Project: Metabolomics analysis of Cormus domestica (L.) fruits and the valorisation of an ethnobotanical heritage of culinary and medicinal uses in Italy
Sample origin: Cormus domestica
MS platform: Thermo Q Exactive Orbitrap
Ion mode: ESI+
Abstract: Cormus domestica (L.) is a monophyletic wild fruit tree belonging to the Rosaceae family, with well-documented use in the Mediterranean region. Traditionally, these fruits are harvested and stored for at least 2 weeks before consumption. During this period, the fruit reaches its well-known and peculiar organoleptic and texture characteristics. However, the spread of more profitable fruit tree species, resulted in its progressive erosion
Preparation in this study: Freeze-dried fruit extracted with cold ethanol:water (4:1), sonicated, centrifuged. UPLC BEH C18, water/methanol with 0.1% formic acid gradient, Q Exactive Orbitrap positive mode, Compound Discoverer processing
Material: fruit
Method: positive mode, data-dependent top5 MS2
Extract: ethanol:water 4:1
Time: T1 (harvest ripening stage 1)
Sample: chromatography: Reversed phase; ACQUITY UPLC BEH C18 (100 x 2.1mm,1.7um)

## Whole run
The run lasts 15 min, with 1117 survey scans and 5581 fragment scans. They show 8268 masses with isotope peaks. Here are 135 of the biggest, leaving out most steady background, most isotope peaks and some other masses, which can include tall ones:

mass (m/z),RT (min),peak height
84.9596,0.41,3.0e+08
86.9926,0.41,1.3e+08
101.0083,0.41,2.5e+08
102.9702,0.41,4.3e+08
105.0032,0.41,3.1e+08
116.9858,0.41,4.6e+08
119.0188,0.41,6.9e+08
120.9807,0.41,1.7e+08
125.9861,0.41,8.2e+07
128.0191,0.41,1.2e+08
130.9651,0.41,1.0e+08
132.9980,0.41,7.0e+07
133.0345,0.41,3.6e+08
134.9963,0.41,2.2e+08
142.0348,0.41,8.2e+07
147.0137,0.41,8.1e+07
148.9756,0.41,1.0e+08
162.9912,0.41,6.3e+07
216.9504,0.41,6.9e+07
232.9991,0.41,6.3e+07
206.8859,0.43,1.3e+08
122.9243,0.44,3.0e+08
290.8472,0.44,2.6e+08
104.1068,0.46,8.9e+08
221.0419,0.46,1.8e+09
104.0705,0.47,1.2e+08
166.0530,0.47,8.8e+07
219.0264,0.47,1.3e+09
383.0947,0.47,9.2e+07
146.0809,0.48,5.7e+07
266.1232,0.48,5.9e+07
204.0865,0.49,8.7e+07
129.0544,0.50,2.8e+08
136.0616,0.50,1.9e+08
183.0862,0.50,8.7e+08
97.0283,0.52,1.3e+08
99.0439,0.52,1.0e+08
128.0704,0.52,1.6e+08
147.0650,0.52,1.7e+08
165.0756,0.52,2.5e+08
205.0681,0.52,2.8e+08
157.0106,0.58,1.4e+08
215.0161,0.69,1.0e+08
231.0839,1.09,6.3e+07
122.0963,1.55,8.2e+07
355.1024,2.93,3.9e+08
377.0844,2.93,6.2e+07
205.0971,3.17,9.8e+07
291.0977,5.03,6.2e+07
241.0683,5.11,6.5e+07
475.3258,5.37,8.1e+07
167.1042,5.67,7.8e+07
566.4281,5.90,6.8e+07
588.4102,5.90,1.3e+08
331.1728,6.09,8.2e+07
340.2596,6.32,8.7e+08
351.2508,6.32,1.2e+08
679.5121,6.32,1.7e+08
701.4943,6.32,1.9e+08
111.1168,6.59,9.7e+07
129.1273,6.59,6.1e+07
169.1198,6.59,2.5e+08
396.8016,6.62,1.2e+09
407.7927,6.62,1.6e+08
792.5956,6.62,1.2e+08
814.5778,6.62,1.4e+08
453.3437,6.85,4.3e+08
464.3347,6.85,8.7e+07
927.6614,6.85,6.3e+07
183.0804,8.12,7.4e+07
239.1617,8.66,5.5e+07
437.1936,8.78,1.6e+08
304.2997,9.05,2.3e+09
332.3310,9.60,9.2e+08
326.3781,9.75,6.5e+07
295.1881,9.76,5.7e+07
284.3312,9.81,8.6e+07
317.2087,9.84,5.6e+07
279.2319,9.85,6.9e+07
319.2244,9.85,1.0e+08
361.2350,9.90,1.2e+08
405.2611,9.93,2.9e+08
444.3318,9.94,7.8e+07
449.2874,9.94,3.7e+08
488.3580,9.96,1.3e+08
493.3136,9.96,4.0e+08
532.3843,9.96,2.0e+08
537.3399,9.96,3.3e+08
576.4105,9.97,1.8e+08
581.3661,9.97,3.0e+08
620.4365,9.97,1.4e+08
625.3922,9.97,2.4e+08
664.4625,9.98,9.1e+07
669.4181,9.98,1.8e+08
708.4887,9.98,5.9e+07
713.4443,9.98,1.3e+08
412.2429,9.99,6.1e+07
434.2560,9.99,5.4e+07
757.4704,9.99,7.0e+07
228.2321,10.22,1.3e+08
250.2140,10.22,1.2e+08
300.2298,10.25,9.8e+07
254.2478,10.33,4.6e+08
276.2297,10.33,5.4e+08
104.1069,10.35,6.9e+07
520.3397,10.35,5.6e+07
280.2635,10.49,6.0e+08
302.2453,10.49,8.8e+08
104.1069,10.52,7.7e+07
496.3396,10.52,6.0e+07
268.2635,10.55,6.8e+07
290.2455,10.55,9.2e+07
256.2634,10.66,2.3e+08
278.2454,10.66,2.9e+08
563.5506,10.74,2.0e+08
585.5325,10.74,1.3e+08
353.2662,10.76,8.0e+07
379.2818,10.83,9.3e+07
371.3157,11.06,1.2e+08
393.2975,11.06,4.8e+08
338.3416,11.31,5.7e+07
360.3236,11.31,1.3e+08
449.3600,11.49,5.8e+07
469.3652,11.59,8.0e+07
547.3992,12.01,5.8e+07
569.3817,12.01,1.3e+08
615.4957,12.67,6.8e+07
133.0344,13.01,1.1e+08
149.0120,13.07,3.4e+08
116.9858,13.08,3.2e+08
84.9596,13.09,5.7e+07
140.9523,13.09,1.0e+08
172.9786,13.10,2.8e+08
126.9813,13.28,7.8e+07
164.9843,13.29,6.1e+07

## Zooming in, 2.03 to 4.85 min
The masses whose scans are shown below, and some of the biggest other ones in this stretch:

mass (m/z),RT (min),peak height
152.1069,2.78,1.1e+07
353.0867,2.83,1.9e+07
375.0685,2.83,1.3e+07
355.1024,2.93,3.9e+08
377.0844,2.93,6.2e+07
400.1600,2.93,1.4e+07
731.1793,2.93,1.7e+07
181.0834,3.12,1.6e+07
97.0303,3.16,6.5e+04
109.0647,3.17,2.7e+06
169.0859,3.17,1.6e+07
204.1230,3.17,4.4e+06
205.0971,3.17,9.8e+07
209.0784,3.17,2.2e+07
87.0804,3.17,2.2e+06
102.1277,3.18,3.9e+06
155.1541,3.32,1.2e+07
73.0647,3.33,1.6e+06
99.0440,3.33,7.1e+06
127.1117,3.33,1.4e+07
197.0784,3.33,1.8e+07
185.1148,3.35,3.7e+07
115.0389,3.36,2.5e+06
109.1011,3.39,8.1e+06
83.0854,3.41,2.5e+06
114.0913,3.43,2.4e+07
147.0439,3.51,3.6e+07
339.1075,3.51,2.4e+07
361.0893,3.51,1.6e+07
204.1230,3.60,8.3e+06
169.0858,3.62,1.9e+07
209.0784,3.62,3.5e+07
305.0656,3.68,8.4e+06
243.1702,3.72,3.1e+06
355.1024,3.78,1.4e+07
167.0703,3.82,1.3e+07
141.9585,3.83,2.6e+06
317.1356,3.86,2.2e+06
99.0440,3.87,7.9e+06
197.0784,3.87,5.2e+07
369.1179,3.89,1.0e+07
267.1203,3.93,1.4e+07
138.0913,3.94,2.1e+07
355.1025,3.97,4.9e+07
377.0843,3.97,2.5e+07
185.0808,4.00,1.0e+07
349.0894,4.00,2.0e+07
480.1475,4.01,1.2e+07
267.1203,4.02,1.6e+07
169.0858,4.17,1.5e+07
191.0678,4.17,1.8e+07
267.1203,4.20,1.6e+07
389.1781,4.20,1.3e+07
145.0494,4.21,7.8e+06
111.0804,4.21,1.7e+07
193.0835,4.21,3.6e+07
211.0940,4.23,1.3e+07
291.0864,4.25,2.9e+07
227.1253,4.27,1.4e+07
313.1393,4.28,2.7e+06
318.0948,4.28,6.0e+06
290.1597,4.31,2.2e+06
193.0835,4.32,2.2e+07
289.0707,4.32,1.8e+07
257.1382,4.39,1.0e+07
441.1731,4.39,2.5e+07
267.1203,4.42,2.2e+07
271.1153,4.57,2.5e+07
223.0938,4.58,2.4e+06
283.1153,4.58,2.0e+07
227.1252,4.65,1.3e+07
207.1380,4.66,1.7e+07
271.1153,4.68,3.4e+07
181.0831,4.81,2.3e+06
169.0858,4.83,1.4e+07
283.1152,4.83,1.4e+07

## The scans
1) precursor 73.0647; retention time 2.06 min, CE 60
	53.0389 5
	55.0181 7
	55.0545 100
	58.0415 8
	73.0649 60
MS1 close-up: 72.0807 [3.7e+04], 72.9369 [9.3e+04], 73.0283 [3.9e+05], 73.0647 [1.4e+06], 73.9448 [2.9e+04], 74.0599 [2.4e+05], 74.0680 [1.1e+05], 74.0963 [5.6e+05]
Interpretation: Ion C4H9O+, likely [M+H]+ of C4H8O; structure open. Likely class: Organooxygen compounds.
Annotated peaks: 55.0545 C4H7+ loss of H2O; 73.0649 C4H9O+ precursor
Ranked candidates for C4H8O [M+H]+: Butanone, CCC(C)=O, p=29%; 2-methylpropanal, CC(C)C=O, p=11%; none of these, p=60%

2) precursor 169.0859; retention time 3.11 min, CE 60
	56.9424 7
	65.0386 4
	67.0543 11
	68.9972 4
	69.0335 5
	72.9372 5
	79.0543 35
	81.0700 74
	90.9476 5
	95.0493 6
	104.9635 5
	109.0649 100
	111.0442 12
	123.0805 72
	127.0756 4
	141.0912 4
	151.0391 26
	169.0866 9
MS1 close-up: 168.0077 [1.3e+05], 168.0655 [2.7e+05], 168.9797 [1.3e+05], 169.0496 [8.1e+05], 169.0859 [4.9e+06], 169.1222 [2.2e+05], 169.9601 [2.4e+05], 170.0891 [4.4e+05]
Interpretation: Ion formula C9H13O3+; adduct and structure open.
Annotated peaks: 65.0386 C5H5+; 67.0543 C5H7+; 68.9972 C3HO2+; 69.0335 C4H5O+; 79.0543 C6H7+ loss of C3H6O3; 81.0700 C6H9+ loss of C3H4O3; 95.0493 C6H7O+ loss of C3H6O2; 109.0649 C7H9O+ loss of C2H4O2; 111.0442 C6H7O2+ loss of C3H6O; 123.0805 C8H11O+ loss of CH2O2; 127.0756 C7H11O2+ loss of C2H2O; 169.0866 C9H13O3+ precursor

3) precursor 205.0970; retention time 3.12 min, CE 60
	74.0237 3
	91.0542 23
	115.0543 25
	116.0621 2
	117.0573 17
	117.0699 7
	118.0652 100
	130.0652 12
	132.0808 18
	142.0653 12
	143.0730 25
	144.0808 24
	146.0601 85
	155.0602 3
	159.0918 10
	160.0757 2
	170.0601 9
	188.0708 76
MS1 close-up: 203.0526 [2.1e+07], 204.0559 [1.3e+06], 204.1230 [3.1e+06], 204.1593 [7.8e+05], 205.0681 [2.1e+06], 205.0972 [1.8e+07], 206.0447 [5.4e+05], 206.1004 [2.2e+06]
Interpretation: Neutral formula C11H12N2O2 ([M+H]+); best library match Tryptophan, SMILES NC(Cc1c[nH]c2ccccc12)C(=O)O. Stereochemistry is not determined.
Annotated peaks: 91.0542 C7H7+; 115.0543 C9H7+ loss of C2H6N2O2; 117.0573 C8H7N+•; 118.0652 C8H8N+ (*c1c[nH]c2ccccc12); 130.0652 C9H8N+ indolylmethyl (quinolinium); 132.0808 C9H10N+ (*Cc1c[nH]c2ccccc12); 142.0653 C10H8N+ loss of CH5NO2; 143.0730 C10H9N+•; 144.0808 C10H10N+ loss of CH3NO2; 146.0601 C9H8NO+ loss of C2H5NO; 159.0918 C10H11N2+ tryptophan immonium; 170.0601 C11H8NO+ loss of H2O + NH3; 188.0708 C11H10NO2+ loss of NH3

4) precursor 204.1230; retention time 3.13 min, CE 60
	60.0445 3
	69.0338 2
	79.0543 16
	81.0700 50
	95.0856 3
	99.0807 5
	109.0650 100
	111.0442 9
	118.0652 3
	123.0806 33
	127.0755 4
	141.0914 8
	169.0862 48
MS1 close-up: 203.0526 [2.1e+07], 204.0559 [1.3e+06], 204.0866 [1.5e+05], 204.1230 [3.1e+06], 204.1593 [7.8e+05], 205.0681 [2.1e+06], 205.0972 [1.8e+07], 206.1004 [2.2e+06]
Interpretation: Ion formula C9H18NO4+; adduct and structure open. Likely class: Lactones.
Annotated peaks: 79.0543 C6H7+; 81.0700 C6H9+; 99.0807 C6H11O+; 109.0650 C7H9O+; 111.0442 C6H7O2+; 123.0806 C8H11O+; 127.0755 C7H11O2+ loss of C2H7NO2; 141.0914 C8H13O2+ loss of CH5NO2; 169.0862 C9H13O3+ loss of H2O + NH3

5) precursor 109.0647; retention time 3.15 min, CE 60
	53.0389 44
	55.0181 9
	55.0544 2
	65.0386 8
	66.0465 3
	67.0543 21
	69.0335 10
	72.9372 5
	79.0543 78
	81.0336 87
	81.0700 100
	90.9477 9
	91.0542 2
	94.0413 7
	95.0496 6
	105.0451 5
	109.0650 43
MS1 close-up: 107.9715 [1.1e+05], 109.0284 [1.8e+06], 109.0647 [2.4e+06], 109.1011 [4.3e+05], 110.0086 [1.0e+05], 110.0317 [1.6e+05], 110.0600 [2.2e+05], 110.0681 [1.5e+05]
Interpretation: Ion C7H9O+, likely [M+H]+ of C7H8O; structure open.
Annotated peaks: 53.0389 C4H5+ loss of C3H4O; 55.0181 C3H3O+ loss of C4H6; 65.0386 C5H5+ loss of C2H4O; 67.0543 C5H7+ loss of C2H2O; 69.0335 C4H5O+ loss of C3H4; 79.0543 C6H7+ loss of CH2O; 81.0336 C5H5O+ loss of C2H4; 81.0700 C6H9+ loss of CO; 95.0496 C6H7O+ loss of CH2; 109.0650 C7H9O+ precursor
Ranked candidates for C7H8O [M+H]+: 2-Allylfuran, C=CCc1ccco1, p=6%; 3-prop-2-enylfuran, C=CCc1ccoc1, p=4%; none of these, p=90%

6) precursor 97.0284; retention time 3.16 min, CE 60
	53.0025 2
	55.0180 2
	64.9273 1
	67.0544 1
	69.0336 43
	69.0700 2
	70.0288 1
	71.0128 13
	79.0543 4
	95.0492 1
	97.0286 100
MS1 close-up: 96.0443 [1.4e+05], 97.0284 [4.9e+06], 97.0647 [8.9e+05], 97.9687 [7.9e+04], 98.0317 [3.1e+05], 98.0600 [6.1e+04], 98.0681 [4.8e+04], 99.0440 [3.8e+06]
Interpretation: Ion formula C5H5O2+; adduct and structure open.
Annotated peaks: 53.0025 C3HO+ loss of C2H4O; 69.0336 C4H5O+ loss of CO; 71.0128 C3H3O2+ loss of C2H2; 97.0286 C5H5O2+ precursor

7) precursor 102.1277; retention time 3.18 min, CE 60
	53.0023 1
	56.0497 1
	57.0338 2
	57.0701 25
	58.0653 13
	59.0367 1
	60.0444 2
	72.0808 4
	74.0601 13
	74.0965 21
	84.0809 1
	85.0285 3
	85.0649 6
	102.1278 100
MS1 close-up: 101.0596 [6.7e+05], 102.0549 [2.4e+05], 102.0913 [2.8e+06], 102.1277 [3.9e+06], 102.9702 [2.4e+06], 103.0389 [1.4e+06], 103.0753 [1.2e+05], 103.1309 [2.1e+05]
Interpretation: Ion C6H16N+, likely [M+H]+ of C6H15N; structure open. Likely class: Organonitrogen compounds.
Annotated peaks: 57.0701 C4H9+ loss of C2H7N; 58.0653 C3H8N+ loss of C3H8; 72.0808 C4H10N+ loss of C2H6; 74.0965 C4H12N+ loss of C2H4; 102.1278 C6H16N+ precursor
Ranked candidates for C6H15N [M+H]+: Triethylamine, CCN(CC)CC, p=60%; none of these, p=40%

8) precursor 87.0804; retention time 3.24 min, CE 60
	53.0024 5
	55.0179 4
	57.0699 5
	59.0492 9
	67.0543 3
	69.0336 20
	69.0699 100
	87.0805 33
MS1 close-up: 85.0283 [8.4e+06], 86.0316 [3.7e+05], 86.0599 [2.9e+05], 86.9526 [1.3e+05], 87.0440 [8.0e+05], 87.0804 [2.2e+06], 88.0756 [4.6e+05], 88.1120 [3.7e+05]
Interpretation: Ion C5H11O+, likely [M+H]+ of C5H10O; structure open.
Annotated peaks: 57.0699 C4H9+ loss of CH2O; 59.0492 C3H7O+ loss of C2H4; 69.0699 C5H9+ loss of H2O; 87.0805 C5H11O+ precursor
Ranked candidates for C5H10O [M+H]+: Cyclopentanol, OC1CCCC1, p=25%; 2-Methyltetrahydrofuran, CC1CCCO1, p=5%; Isoprenol, C=C(C)CCO, p=4%; Tetrahydropyran, C1CCOCC1, p=3%; none of these, p=63%

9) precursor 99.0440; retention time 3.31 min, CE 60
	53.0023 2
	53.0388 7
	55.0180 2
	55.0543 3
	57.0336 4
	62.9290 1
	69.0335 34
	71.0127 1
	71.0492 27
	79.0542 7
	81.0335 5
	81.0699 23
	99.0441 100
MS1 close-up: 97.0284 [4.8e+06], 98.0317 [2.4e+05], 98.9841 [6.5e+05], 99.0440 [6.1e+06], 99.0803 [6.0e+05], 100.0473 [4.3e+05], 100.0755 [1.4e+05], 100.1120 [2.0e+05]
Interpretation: Ion formula C5H7O2+; adduct and structure open.
Annotated peaks: 53.0023 C3HO+ loss of C2H6O; 53.0388 C4H5+ loss of CH2O2; 55.0180 C3H3O+ loss of C2H4O; 55.0543 C4H7+ loss of CO2; 57.0336 C3H5O+ loss of C2H2O; 69.0335 C4H5O+ loss of CH2O; 71.0492 C4H7O+ loss of CO; 81.0335 C5H5O+ loss of H2O; 99.0441 C5H7O2+ precursor
Ranked candidates for C5H6O2 [M+H]+: Furfuryl alcohol, OCc1ccco1, p=7%; 2-oxopent-3-enal, CC=CC(=O)C=O, p=6%; 2H-pyran-5-one, O=C1C=CCOC1, p=3%; none of these, p=84%

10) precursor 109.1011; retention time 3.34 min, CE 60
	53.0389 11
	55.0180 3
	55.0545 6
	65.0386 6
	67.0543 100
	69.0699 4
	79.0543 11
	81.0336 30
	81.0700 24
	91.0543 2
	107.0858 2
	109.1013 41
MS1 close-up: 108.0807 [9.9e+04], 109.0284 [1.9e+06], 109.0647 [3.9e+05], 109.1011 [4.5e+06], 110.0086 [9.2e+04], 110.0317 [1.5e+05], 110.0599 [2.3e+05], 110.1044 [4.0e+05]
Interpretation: Ion formula C8H13+; adduct and structure open.
Annotated peaks: 53.0389 C4H5+ loss of C4H8; 55.0545 C4H7+ loss of C4H6; 65.0386 C5H5+ loss of C3H8; 67.0543 C5H7+ loss of C3H6; 69.0699 C5H9+ loss of C3H4; 79.0543 C6H7+ loss of C2H6; 81.0700 C6H9+ loss of C2H4; 109.1013 C8H13+ precursor

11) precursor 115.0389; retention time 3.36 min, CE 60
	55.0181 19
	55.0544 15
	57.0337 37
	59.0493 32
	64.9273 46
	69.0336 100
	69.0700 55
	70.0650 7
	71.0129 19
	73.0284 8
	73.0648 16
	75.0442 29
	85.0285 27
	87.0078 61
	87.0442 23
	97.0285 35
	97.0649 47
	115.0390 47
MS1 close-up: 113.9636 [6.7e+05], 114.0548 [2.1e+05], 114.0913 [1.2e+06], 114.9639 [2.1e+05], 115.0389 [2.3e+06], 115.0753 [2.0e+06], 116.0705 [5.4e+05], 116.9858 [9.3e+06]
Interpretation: Ion C5H7O3+, likely [M+H]+ of C5H6O3; structure open.
Annotated peaks: 55.0181 C3H3O+ loss of C2H4O2; 57.0337 C3H5O+ loss of C2H2O2; 59.0493 C3H7O+ loss of C2O2; 69.0336 C4H5O+ loss of CH2O2; 71.0129 C3H3O2+ loss of C2H4O; 73.0284 C3H5O2+ loss of C2H2O; 85.0285 C4H5O2+ loss of CH2O; 87.0078 C3H3O3+ loss of C2H4; 87.0442 C4H7O2+ loss of CO; 97.0285 C5H5O2+ loss of H2O; 115.0390 C5H7O3+ precursor
Ranked candidates for C5H6O3 [M+H]+: CC1=C(O)C(=O)CO1, p=20%; 3,4-dihydrodioxepin-5-one, O=C1C=COOCC1, p=10%; 2H-pyran-4,5-diol, OC1=CCOC=C1O, p=5%; 2,7-dioxabicyclo[4.1.0]heptan-5-one, O=C1CCOC2OC12, p=5%; none of these, p=60%

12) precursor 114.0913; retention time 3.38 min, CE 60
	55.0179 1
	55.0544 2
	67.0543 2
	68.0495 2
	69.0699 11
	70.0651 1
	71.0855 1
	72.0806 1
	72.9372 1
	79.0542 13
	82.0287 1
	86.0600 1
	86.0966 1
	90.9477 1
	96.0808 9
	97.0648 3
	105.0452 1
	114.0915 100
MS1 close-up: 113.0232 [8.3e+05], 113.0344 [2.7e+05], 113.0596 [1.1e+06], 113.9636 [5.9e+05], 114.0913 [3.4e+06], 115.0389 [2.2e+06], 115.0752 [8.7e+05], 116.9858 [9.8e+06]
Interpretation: Ion formula C6H12NO+; adduct and structure open.
Annotated peaks: 55.0179 C3H3O+ loss of C3H9N; 55.0544 C4H7+ loss of C2H5NO; 67.0543 C5H7+ loss of CH5NO; 68.0495 C4H6N+ loss of C2H6O; 69.0699 C5H9+ loss of CH3NO; 70.0651 C4H8N+ loss of C2H4O; 71.0855 C5H11+ loss of HNCO; 72.0806 C4H10N+ loss of C2H2O; 79.0542 C6H7+ loss of H2O + NH3; 86.0600 C4H8NO+ loss of C2H4; 86.0966 C5H12N+ loss of CO; 96.0808 C6H10N+ loss of H2O; 97.0648 C6H9O+ loss of NH3; 114.0915 C6H12NO+ precursor

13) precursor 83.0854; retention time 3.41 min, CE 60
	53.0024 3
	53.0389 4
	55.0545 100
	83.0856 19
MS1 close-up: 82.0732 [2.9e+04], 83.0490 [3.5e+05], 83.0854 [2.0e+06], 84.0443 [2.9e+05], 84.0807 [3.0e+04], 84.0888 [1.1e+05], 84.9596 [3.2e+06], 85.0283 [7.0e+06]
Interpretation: Ion formula C6H11+; adduct and structure open.
Annotated peaks: 53.0389 C4H5+ loss of C2H6; 55.0545 C4H7+ loss of C2H4; 83.0856 C6H11+ precursor

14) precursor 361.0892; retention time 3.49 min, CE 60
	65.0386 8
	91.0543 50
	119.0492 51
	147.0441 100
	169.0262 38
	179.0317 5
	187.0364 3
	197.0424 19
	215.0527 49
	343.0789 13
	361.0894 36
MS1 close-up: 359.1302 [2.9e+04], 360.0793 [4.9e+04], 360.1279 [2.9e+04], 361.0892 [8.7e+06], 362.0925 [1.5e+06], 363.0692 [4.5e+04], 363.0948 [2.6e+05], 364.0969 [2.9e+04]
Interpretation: Formula C16H18O8, ion [M+Na]+. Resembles 1,3,4-trihydroxy-5-[(E)-3-(4-hydroxyphenyl)prop-2-enoyl]oxycyclohexane-1-carboxylic acid (O=C(C=Cc1ccc(O)cc1)OC1CC(O)(C(=O)O)CC(O)C1O) but not peak for peak; possibly an isomer. Compound class: Organic oxygen compounds / Organooxygen compounds.
Annotated peaks: 91.0543 C7H7+; 119.0492 C8H7O+; 147.0441 C9H7O2+; 169.0262 C9H6NaO2+; 179.0317 C7H8NaO4+; 187.0364 C9H8NaO3+; 197.0424 C7H10NaO5+; 215.0527 C7H12NaO6+; 343.0789 C16H16NaO7+ loss of H2O; 361.0894 C16H18NaO8+ precursor

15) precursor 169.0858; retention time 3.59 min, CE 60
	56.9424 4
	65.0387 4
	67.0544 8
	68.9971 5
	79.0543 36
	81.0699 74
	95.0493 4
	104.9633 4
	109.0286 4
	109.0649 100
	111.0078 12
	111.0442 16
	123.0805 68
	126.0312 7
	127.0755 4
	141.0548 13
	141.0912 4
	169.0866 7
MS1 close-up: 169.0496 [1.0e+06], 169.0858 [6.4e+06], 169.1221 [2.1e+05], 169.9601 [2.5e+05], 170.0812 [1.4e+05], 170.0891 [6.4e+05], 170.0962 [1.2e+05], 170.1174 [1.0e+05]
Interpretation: Ion formula C9H13O3+; adduct and structure open.
Annotated peaks: 65.0387 C5H5+; 67.0544 C5H7+; 68.9971 C3HO2+; 79.0543 C6H7+ loss of C3H6O3; 81.0699 C6H9+ loss of C3H4O3; 109.0286 C6H5O2+ loss of C3H8O; 109.0649 C7H9O+ loss of C2H4O2; 111.0078 C5H3O3+ loss of C4H10; 111.0442 C6H7O2+ loss of C3H6O; 123.0805 C8H11O+ loss of CH2O2; 127.0755 C7H11O2+ loss of C2H2O; 141.0548 C7H9O3+ loss of C2H4; 141.0912 C8H13O2+ loss of CO; 169.0866 C9H13O3+ precursor

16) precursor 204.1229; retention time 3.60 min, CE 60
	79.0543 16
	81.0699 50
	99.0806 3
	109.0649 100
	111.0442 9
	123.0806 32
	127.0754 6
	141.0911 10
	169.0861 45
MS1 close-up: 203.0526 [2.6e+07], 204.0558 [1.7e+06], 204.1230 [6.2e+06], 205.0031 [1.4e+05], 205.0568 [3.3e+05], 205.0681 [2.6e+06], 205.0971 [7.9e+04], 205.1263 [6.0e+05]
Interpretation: Ion formula C9H18NO4+; adduct and structure open. Likely class: Lactones.
Annotated peaks: 79.0543 C6H7+; 81.0699 C6H9+; 109.0649 C7H9O+; 111.0442 C6H7O2+; 123.0806 C8H11O+; 127.0754 C7H11O2+ loss of C2H7NO2; 141.0911 C8H13O2+ loss of CH5NO2; 169.0861 C9H13O3+ loss of H2O + NH3

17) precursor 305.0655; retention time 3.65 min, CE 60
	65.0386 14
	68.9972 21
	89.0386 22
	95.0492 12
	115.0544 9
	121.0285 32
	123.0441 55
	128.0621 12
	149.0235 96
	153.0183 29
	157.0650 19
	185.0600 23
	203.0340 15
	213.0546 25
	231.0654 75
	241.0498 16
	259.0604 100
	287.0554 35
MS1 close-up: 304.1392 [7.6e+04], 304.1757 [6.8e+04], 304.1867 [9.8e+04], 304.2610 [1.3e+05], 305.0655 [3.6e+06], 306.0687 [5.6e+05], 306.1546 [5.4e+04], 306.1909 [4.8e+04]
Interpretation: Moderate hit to Taxifolin, O=C1c2c(O)cc(O)cc2OC(c2ccc(O)c(O)c2)C1O; C15H12O7 as [M+H]+. The formula is firmer than the structure. Could also be 2-(3,4-dihydroxyphenyl)-3,5,7-trihydroxy-2,3-dihydrochromen-4-one (O=C1C(O)c2c(O)cc(O)cc2OC1c1ccc(O)c(O)c1). Belongs to Flavonoids.
Annotated peaks: 65.0386 C5H5+; 68.9972 C3HO2+; 95.0492 C6H7O+; 121.0285 C7H5O2+; 123.0441 C7H7O2+; 149.0235 C8H5O3+; 153.0183 C7H5O4+; 157.0650 C11H9O+; 185.0600 C12H9O2+; 203.0340 C11H7O4+; 213.0546 C13H9O3+ loss of C2H4O4; 231.0654 C13H11O4+ loss of C2H2O3; 241.0498 C14H9O4+ loss of CH2O2 + H2O; 259.0604 C14H11O5+ loss of CH2O2; 287.0554 C15H11O6+ loss of H2O

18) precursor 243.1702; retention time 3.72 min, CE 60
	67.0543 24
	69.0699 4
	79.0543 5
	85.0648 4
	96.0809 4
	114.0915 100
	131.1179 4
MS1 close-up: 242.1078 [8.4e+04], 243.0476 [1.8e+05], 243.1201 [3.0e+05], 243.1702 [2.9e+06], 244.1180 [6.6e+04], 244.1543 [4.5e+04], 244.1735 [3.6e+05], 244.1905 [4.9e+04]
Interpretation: Ion C12H23N2O3+, likely [M+H]+ of C12H22N2O3; structure open.
Annotated peaks: 67.0543 C5H7+; 69.0699 C5H9+; 79.0543 C6H7+; 85.0648 C5H9O+; 96.0809 C6H10N+; 114.0915 C6H12NO+; 131.1179 C6H15N2O+

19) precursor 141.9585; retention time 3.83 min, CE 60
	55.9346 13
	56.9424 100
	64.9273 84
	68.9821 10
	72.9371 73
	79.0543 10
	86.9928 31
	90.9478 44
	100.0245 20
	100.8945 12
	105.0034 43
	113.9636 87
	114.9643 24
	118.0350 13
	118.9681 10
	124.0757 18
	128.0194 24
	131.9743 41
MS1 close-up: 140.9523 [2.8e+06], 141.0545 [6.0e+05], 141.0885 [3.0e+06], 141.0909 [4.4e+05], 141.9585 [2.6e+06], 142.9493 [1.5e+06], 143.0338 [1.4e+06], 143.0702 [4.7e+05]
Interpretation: Likely inorganic or metal-containing ion.

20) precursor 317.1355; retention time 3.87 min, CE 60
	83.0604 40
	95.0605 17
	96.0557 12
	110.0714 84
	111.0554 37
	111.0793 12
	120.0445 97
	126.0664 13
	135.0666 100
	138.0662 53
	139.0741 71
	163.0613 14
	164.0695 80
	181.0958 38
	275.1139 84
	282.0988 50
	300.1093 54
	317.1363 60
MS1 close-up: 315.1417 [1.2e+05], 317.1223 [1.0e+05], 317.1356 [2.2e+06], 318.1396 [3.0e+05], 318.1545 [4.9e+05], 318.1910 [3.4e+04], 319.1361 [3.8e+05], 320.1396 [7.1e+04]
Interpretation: Ion formula probably C14H17N6O3+.
Annotated peaks: 83.0604 C4H7N2+; 95.0605 C5H7N2+; 96.0557 C4H6N3+; 110.0714 C5H8N3+; 111.0554 C5H7N2O+; 120.0445 C7H6NO+; 126.0664 C5H8N3O+; 135.0666 C6H7N4+; 138.0662 C6H8N3O+; 139.0741 C6H9N3O+•; 163.0613 C7H7N4O+; 164.0695 C7H8N4O+•; 181.0958 C7H11N5O+•; 275.1139 C13H15N4O3+ loss of CH2N2; 282.0988 C14H12N5O2+ loss of H2O + NH3; 300.1093 C14H14N5O3+ loss of NH3; 317.1363 C14H17N6O3+ precursor

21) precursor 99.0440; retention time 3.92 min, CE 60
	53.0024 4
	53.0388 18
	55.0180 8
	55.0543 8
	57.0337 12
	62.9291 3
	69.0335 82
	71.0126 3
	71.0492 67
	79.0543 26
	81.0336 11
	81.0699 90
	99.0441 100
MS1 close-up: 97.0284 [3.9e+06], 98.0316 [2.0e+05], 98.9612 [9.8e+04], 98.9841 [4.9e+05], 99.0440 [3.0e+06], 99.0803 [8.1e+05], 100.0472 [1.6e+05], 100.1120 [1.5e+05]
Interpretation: Ion formula C5H7O2+; adduct and structure open.
Annotated peaks: 53.0024 C3HO+ loss of C2H6O; 53.0388 C4H5+ loss of CH2O2; 55.0180 C3H3O+ loss of C2H4O; 55.0543 C4H7+ loss of CO2; 57.0337 C3H5O+ loss of C2H2O; 69.0335 C4H5O+ loss of CH2O; 71.0492 C4H7O+ loss of CO; 81.0336 C5H5O+ loss of H2O; 99.0441 C5H7O2+ precursor
Ranked candidates for C5H6O2 [M+H]+: Furfuryl alcohol, OCc1ccco1, p=4%; 2-oxopent-3-enal, CC=CC(=O)C=O, p=4%; 2H-pyran-5-one, O=C1C=CCOC1, p=3%; none of these, p=89%

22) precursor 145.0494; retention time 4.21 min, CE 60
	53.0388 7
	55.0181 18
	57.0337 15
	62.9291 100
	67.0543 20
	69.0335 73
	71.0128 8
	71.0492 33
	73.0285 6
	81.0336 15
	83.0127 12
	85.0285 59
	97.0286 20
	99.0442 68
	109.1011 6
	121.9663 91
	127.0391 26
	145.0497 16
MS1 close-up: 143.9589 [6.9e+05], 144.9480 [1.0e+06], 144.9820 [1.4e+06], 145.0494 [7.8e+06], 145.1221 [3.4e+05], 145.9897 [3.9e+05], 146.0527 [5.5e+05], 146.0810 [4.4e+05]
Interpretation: Ion formula C6H9O4+; adduct and structure open.
Annotated peaks: 53.0388 C4H5+ loss of C2H4O4; 55.0181 C3H3O+ loss of C3H6O3; 57.0337 C3H5O+ loss of C3H4O3; 67.0543 C5H7+ loss of CH2O4; 69.0335 C4H5O+ loss of C2H4O3; 71.0128 C3H3O2+ loss of C3H6O2; 71.0492 C4H7O+ loss of C2H2O3; 73.0285 C3H5O2+ loss of C3H4O2; 81.0336 C5H5O+ loss of CH2O2 + H2O; 83.0127 C4H3O2+ loss of C2H6O2; 85.0285 C4H5O2+ loss of C2H4O2; 97.0286 C5H5O2+ loss of CH4O2; 99.0442 C5H7O2+ loss of CH2O2; 127.0391 C6H7O3+ loss of H2O; 145.0497 C6H9O4+ precursor

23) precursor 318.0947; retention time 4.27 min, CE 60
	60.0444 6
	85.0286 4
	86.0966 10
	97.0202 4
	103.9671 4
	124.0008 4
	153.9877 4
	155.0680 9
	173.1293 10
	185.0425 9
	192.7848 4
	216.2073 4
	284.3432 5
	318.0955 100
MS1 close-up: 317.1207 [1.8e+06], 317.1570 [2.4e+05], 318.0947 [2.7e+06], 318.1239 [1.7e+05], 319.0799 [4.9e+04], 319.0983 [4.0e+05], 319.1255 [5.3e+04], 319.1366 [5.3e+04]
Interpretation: Ion formula probably C14H17NNaO6+. This scan alone may not settle the call.
Annotated peaks: 60.0444 C2H6NO+; 85.0286 C4H5O2+; 86.0966 C5H12N+; 124.0008 C3H3NNaO3+; 155.0680 C6H12NaO3+; 185.0425 C6H10NaO5+; 318.0955 C14H17NNaO6+ precursor

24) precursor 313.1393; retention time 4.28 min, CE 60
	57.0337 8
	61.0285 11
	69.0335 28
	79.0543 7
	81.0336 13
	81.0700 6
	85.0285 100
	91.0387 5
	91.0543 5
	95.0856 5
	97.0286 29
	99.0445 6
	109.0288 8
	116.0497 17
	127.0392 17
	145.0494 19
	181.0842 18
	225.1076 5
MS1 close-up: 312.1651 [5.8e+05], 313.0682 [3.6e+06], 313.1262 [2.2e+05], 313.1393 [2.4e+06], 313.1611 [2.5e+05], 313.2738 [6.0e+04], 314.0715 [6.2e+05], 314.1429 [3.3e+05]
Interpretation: Tentatively Prulaurasin, N#CC(OC1OC(CO)C(O)C(O)C1O)c1ccccc1 or a related isomer (C14H17NO6, [M+NH4]+). Likely class: Organooxygen compounds. The spectrum may be mixed.
Annotated peaks: 57.0337 C3H5O+; 61.0285 C2H5O2+; 69.0335 C4H5O+; 79.0543 C6H7+; 81.0336 C5H5O+; 81.0700 C6H9+; 85.0285 C4H5O2+; 91.0387 C3H7O3+; 91.0543 C7H7+; 95.0856 C7H11+; 97.0286 C5H5O2+; 99.0445 C5H7O2+; 109.0288 C6H5O2+; 116.0497 C8H6N+; 127.0392 C6H7O3+; 145.0494 C6H9O4+; 225.1076 C7H17N2O6+ loss of C7H4

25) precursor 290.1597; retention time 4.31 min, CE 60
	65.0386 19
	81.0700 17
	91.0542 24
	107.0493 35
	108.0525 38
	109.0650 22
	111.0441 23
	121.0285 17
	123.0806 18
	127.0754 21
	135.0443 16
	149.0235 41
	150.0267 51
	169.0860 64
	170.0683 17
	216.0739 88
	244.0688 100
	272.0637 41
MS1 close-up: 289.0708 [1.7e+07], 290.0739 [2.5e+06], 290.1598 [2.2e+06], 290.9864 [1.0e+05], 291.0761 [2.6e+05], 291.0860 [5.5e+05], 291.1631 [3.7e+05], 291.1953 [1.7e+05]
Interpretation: Ion formula C13H24NO6+; adduct and structure open. This scan alone may not settle the call. Some main peaks are unassigned, so the spectrum may be mixed. The spectrum may be mixed.

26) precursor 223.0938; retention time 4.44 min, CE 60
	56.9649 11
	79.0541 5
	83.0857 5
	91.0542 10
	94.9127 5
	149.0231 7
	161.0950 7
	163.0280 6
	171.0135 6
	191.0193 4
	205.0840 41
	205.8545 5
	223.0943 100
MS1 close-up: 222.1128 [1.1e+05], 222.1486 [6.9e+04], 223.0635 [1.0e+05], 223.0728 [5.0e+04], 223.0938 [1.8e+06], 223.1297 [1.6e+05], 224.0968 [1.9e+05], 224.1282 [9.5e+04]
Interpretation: Mass differences fit H2O to 205.0840. Fragments with one fitting formula: 149.0231 C8H5O3+, 83.0857 C6H11+, 79.0541 C6H7+. Formula: undetermined. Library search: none.

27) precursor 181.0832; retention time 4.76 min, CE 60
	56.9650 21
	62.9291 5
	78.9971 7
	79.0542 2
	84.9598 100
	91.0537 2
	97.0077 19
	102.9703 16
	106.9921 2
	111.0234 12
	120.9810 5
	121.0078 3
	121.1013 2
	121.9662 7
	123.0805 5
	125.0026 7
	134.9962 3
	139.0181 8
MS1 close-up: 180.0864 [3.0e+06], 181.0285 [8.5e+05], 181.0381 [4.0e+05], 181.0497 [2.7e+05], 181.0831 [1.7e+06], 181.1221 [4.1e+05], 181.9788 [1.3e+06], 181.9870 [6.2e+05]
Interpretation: Ion formula probably C8H14NaO3+. Another ion of the same compound would help confirm this. Some main peaks are unassigned, so the spectrum may be mixed. The spectrum may be mixed.

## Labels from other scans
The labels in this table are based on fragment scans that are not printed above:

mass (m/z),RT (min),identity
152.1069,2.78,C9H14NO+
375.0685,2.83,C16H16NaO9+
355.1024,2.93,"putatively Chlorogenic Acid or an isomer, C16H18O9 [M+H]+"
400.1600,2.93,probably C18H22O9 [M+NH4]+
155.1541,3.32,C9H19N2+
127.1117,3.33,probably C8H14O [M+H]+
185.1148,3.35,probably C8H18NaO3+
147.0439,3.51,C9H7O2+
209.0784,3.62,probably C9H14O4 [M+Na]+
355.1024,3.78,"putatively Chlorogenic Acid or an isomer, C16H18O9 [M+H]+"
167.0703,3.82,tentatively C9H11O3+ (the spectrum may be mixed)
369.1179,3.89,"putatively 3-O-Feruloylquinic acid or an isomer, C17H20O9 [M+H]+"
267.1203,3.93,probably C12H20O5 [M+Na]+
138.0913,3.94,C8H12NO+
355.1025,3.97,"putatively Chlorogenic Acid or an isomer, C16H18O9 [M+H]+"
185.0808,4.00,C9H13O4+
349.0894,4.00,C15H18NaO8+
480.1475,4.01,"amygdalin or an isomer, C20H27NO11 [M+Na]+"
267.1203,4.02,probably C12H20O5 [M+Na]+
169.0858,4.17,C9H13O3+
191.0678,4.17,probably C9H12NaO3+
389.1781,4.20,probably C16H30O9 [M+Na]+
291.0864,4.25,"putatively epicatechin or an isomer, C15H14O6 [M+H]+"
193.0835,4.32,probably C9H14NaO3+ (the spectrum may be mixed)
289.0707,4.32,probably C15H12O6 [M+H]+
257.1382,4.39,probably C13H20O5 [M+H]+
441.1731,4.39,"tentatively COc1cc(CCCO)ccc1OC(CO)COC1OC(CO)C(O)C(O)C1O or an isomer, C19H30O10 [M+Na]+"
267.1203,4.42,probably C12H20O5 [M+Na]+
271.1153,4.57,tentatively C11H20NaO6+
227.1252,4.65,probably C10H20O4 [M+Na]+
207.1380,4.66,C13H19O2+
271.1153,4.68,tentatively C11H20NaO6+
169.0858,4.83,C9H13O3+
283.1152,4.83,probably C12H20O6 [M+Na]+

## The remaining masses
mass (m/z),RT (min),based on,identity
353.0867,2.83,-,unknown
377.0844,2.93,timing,probably [M+Na]+ of the molecule that gives 355.1024 (putatively Chlorogenic Acid or an isomer)
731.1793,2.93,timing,probably [2M+Na]+ of the molecule that gives 355.1024 (putatively Chlorogenic Acid or an isomer)
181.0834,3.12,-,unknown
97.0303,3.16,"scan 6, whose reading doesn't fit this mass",unknown
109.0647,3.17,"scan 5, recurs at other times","probably C7H8O [M+H]+ (perhaps background, or a peak's tail)"
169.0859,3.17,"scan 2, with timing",probably [M+H-H2O]+ of the molecule that gives 204.1230 (C9H14O4)
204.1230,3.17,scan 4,"C9H18NO4+, which with 209.0784 and 169.0859 fits [M+NH4]+ of C9H14O4"
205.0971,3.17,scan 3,"putatively Tryptophan, C11H12N2O2 [M+H]+"
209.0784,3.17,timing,probably [M+Na]+ of the molecule that gives 204.1230 (C9H14O4)
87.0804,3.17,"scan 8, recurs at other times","probably C5H10O [M+H]+ (perhaps background, or a peak's tail)"
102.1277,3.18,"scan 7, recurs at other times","probably C6H15N [M+H]+ (perhaps background, or a peak's tail)"
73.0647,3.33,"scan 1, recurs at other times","probably C4H8O [M+H]+ (perhaps background, or a peak's tail)"
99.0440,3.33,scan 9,C5H7O2+
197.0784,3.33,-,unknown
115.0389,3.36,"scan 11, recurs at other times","probably C5H6O3 [M+H]+ (perhaps background, or a peak's tail)"
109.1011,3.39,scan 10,C8H13+
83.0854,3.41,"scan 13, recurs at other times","C6H11+ (perhaps background, or a peak's tail)"
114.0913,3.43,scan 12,C6H12NO+
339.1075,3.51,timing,probably [M+H]+ of the molecule that gives 361.0893 (C16H18O8)
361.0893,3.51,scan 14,"tentatively 1,3,4-trihydroxy-5-[(E)-3-(4-hydroxyphenyl)prop-2-enoyl]oxycyclohexane-1-carboxylic acid or an isomer, C16H18O8 [M+Na]+"
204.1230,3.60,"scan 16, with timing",probably [M+NH4]+ of the molecule that gives 209.0784 (C9H14O4)
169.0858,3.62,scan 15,C9H13O3+
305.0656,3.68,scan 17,"tentatively Taxifolin or an isomer, C15H12O7 [M+H]+"
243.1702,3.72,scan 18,probably C12H22N2O3 [M+H]+
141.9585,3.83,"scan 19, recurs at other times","probably an inorganic or metal-containing ion (perhaps background, or a peak's tail)"
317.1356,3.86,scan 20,tentatively C14H17N6O3+
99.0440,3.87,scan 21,C5H7O2+
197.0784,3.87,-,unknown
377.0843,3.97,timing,probably [M+Na]+ of the molecule that gives 355.1025 (putatively Chlorogenic Acid or an isomer)
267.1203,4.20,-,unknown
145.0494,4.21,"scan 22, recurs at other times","C6H9O4+ (perhaps background, or a peak's tail)"
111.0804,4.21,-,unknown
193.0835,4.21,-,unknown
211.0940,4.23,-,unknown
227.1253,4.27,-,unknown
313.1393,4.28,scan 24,"tentatively Prulaurasin or an isomer, C14H17NO6 [M+NH4]+ (the spectrum may be mixed)"
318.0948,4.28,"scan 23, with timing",probably [M+Na]+ of the molecule that gives 313.1393 (tentatively Prulaurasin or an isomer)
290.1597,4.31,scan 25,probably C13H24NO6+ (the spectrum may be mixed)
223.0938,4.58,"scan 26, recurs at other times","unknown (perhaps background, or a peak's tail)"
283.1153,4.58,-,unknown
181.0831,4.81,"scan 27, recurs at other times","tentatively C8H14NaO3+ (the spectrum may be mixed) (perhaps background, or a peak's tail)"

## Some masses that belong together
- At 2.93 min, 3 masses probably come from one molecule, putatively Chlorogenic Acid or an isomer (C16H18O9): 355.1024 [M+H]+, 377.0844 [M+Na]+ and 731.1793 [2M+Na]+.
- At 3.17 min, 3 masses probably come from one molecule, C9H14O4: 204.1230 [M+NH4]+, 209.0784 [M+Na]+ and 169.0859 [M+H-H2O]+.
- At 3.51 min, 2 masses probably come from one molecule, tentatively 1,3,4-trihydroxy-5-[(E)-3-(4-hydroxyphenyl)prop-2-enoyl]oxycyclohexane-1-carboxylic acid or an isomer (C16H18O8): 361.0893 [M+Na]+ and 339.1075 [M+H]+.
- At 3.62 min, 2 masses probably come from one molecule, C9H14O4: 209.0784 [M+Na]+ and 204.1230 [M+NH4]+.
- At 3.97 min, 2 masses probably come from one molecule, putatively Chlorogenic Acid or an isomer (C16H18O9): 355.1025 [M+H]+ and 377.0843 [M+Na]+.
- At 4.28 min, 2 masses probably come from one molecule, tentatively Prulaurasin or an isomer (C14H17NO6): 313.1393 [M+NH4]+ and 318.0948 [M+Na]+.